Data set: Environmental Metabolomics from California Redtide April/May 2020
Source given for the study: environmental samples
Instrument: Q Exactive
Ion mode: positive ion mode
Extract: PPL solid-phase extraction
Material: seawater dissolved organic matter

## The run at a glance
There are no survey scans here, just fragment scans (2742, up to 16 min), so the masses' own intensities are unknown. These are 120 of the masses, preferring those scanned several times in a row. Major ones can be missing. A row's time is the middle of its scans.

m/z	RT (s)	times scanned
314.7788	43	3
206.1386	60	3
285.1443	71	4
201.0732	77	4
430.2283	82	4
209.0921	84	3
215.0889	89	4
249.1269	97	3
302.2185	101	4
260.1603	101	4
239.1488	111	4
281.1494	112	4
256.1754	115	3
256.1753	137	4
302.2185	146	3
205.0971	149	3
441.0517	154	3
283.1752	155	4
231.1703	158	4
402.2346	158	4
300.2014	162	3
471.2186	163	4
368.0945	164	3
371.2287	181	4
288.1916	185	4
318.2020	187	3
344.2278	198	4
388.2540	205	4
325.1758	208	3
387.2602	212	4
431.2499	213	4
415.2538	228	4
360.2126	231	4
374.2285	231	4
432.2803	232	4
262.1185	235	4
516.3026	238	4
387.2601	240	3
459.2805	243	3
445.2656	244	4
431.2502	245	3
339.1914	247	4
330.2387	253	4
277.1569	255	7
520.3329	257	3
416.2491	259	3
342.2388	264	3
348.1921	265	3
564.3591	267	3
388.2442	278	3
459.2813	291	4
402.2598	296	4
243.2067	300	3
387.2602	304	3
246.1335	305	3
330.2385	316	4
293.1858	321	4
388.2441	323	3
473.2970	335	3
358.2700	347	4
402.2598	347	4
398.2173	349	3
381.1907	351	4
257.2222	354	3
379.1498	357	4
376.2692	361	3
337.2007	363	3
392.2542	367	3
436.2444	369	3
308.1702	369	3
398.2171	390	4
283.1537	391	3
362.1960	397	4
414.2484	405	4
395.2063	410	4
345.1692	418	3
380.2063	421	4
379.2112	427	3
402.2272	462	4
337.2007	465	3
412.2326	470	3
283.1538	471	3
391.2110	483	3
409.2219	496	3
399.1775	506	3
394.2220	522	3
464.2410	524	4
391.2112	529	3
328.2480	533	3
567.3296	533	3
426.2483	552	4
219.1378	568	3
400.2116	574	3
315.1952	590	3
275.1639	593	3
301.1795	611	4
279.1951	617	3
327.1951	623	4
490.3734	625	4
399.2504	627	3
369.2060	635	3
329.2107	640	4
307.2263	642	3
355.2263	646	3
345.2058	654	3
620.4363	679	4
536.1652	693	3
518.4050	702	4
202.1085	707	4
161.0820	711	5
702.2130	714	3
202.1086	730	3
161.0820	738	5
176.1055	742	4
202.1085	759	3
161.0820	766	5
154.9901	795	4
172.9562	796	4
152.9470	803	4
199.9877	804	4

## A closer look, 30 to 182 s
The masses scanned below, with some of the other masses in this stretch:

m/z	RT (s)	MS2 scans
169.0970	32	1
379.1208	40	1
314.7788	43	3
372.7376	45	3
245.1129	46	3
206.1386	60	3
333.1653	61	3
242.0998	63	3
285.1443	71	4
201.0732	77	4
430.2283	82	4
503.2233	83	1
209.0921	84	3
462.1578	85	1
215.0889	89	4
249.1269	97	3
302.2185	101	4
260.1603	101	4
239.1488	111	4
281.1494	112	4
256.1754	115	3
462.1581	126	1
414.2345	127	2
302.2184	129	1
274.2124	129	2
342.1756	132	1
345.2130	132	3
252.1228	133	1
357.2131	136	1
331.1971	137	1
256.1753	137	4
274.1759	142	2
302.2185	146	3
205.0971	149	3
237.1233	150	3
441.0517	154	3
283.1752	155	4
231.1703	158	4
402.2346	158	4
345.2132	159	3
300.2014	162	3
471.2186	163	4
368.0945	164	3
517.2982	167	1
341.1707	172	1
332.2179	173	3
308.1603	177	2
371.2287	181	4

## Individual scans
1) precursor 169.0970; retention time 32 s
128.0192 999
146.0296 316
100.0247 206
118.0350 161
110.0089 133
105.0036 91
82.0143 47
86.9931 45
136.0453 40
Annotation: Best ion formula, uncertain: C8H13N2O2+. Much of the strong signal is not assigned to this ion.

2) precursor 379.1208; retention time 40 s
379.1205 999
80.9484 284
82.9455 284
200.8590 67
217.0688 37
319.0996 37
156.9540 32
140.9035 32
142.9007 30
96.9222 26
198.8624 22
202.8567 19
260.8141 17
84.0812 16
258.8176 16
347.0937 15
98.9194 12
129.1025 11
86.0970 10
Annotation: Neutral losses: C2H4O2 to 319.0996, C6H10O5 to 217.0688. Best ion formula, uncertain: C13H24NaO11+. This scan alone may not settle the call.

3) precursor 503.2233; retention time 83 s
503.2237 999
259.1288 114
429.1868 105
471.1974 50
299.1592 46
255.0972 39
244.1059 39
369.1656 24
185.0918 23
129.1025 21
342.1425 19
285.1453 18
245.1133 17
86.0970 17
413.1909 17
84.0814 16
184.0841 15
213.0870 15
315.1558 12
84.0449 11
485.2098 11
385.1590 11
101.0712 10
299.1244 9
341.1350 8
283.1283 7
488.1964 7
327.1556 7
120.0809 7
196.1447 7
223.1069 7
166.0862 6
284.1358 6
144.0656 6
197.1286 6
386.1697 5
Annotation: Neutral losses: CH4O to 471.1974. Fragments with one fitting formula: 129.1025 C6H13N2O+, 120.0809 C8H10N+, 101.0712 C4H9N2O+, 86.0970 C5H12N+, 84.0449 C4H6NO+. Commonly read as 86.0970 (leucine or isoleucine immonium), though other structures fit. Candidate ion formulas, none certain: C22H35N2O11+, score 0.82. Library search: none.

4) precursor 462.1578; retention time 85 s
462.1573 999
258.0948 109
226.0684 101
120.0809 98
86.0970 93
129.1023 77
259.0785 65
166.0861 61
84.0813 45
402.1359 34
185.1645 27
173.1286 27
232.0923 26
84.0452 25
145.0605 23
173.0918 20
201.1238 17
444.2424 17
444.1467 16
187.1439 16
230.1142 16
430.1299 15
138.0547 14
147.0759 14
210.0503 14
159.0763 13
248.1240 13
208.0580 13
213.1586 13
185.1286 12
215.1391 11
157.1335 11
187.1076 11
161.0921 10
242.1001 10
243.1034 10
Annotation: Neutral losses: C8H13NO5 to 259.0785. Ion C17H29NNaO12+, likely [M+Na]+ of C17H29NO12; structure open. Estimated probability 0.91. Class: Organooxygen compounds. This scan alone may not settle the call.

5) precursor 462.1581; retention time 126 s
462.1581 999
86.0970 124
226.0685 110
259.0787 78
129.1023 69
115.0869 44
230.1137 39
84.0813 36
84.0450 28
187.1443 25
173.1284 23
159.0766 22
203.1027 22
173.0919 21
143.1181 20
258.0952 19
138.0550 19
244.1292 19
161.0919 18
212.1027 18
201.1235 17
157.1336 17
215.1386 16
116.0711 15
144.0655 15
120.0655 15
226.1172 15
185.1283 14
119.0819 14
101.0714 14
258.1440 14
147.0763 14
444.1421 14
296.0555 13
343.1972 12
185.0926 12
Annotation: Neutral losses: C8H13NO5 to 259.0787. Ion C17H29NNaO12+, likely [M+Na]+ of C17H29NO12; structure open. Estimated probability 0.91. Class: Organooxygen compounds. This scan alone may not settle the call.

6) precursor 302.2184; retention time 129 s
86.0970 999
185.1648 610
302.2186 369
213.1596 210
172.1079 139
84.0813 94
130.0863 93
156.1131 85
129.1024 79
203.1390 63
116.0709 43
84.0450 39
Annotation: Ion C13H28N5O3+, likely [M+H]+ of C13H27N5O3; structure open. Estimated probability 0.91.

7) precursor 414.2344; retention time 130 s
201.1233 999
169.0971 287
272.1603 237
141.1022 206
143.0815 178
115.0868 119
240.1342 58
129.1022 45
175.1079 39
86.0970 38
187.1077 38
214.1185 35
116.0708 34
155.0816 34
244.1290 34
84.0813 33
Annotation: Best ion formula, uncertain: C18H32N5O6+. This ion alone may not settle the call. Estimated probability 0.64.

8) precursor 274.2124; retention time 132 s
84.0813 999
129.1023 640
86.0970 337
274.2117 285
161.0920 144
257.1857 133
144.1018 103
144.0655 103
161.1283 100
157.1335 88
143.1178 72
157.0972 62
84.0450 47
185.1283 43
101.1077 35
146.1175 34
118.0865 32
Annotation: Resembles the [M+H]+ spectrum of H-Lys-Leu-OH (CC(C)CC(NC(=O)C(N)CCCCN)C(=O)O, m/z 260.1969); the precursor differs by +CH2. 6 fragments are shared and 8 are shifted. That gives C13H27N3O3 ([M+H]+). Reads as one more CH2 (methylated form or homolog). The formula is firmer than the structure.

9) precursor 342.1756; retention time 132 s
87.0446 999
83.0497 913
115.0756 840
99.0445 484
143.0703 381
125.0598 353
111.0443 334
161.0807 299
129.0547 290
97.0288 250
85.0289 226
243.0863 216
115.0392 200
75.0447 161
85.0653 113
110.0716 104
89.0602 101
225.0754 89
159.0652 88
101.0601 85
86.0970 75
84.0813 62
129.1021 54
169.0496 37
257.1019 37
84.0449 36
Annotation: Composition C13H28NO9+; not identified further. Estimated probability 0.98.

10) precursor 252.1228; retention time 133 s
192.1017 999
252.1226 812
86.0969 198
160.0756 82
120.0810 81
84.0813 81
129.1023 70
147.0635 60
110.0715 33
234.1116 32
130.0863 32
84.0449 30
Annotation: Ion C13H18NO4+, likely [M+H]+ of C13H17NO4; structure open. Estimated probability 0.95.

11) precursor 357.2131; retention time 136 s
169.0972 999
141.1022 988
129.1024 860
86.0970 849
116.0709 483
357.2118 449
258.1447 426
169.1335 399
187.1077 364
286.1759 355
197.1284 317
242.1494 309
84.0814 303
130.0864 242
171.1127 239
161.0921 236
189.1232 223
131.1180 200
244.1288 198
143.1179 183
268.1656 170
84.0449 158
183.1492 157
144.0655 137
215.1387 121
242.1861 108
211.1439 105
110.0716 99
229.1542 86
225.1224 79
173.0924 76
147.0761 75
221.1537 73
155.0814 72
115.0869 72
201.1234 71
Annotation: Ion C16H29N4O5+, likely [M+H]+ of C16H28N4O5; structure open. Estimated probability 0.93.

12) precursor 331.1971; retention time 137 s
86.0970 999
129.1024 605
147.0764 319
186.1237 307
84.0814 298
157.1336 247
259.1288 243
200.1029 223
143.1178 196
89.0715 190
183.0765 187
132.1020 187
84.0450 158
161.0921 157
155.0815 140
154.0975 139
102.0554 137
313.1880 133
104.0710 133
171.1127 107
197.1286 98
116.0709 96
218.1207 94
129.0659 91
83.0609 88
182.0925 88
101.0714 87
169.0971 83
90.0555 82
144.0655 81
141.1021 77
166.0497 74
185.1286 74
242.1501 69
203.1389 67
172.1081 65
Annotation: Ion C14H27N4O5+, likely [M+H]+ of C14H26N4O5; structure open. Estimated probability 0.93.

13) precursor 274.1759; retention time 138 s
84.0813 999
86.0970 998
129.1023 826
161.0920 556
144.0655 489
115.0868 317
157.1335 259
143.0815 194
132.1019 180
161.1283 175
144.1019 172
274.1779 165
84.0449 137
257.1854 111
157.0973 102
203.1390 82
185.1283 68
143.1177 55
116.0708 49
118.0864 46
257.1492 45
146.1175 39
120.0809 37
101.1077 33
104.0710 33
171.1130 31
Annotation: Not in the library, but it fragments like H-Lys-Leu-OH (CC(C)CC(NC(=O)C(N)CCCCN)C(=O)O) offset by +13.9793 = +O -H2. (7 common, 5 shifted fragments) Likely C12H23N3O4, observed as [M+H]+. The formula is firmer than the structure.

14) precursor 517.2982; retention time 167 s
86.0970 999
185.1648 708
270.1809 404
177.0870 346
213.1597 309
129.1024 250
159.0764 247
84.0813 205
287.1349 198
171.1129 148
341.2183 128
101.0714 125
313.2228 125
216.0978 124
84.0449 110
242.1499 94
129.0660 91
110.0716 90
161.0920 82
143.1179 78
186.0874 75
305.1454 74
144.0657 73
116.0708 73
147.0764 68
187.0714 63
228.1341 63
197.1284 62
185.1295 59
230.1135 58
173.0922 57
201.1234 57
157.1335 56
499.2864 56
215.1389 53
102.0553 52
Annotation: Ion C22H41N6O8+, likely [M+H]+ of C22H40N6O8; structure open. Estimated probability 0.99. Class: Carboxylic acids and derivatives.

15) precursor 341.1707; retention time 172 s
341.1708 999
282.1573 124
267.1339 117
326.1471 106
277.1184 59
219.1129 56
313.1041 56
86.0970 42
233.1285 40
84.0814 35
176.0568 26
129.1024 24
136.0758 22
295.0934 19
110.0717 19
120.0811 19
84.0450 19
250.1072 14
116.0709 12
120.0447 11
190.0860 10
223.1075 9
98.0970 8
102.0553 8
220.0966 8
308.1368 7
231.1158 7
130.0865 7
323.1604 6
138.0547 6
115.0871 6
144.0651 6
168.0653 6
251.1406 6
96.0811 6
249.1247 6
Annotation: Best ion formula, uncertain: C16H25N2O6+. Estimated probability 0.65.

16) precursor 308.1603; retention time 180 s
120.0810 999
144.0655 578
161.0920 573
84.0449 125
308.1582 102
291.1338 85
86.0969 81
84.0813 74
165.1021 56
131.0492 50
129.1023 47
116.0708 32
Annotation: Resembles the [M+H]+ spectrum of Phe-Gln (NC(=O)CCC(NC(=O)C(N)Cc1ccccc1)C(=O)O, m/z 294.1448); the precursor differs by +CH2. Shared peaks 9, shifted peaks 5. So [M+H]+ of C15H21N3O4. Reads as one more CH2 (methylated form or homolog). The link is tentative.

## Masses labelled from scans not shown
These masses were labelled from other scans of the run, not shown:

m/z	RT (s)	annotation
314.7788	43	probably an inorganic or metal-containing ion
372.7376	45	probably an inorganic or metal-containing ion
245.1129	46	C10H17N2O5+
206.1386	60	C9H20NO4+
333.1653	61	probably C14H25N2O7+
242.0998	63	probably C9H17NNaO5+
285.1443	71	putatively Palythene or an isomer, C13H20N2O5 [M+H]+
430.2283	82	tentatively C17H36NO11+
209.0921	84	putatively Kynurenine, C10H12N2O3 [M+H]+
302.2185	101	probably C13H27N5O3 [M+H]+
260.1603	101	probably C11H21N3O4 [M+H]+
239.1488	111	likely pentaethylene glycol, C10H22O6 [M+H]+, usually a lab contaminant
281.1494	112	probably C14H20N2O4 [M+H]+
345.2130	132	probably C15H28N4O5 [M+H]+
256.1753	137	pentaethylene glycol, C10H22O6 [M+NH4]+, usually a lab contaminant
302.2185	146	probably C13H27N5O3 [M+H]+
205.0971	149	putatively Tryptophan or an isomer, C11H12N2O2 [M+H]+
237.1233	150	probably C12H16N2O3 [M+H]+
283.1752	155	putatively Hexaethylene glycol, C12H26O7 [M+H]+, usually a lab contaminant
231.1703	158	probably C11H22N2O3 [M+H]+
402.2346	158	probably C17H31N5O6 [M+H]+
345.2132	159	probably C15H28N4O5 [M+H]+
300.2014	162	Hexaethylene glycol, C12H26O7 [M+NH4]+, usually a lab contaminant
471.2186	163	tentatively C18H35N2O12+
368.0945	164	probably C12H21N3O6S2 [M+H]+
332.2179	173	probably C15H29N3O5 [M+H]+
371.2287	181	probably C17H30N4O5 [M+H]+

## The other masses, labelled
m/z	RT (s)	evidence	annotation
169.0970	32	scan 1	tentatively C8H13N2O2+ (the spectrum may be mixed)
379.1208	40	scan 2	tentatively C13H24NaO11+
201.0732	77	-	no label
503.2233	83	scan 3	no label
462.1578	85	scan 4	probably C17H29NO12 [M+Na]+
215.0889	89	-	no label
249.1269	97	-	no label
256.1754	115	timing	probably [M+NH4]+ of the molecule that gives 239.1488 (likely pentaethylene glycol), usually a lab contaminant
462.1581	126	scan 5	probably C17H29NO12 [M+Na]+
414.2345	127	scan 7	tentatively C18H32N5O6+
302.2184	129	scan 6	probably C13H27N5O3 [M+H]+
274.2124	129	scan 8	probably C13H27N3O3 [M+H]+
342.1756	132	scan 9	C13H28NO9+
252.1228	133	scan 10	probably C13H17NO4 [M+H]+
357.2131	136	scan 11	probably C16H28N4O5 [M+H]+
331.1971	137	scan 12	probably C14H26N4O5 [M+H]+
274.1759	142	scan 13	probably C12H23N3O4 [M+H]+
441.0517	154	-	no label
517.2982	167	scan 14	probably C22H40N6O8 [M+H]+
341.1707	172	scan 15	tentatively C16H25N2O6+
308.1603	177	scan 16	probably C15H21N3O4 [M+H]+

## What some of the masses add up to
- At 111 s, 2 masses probably come from one molecule, likely pentaethylene glycol (C10H22O6), usually a lab contaminant: 239.1488 [M+H]+ and 256.1754 [M+NH4]+.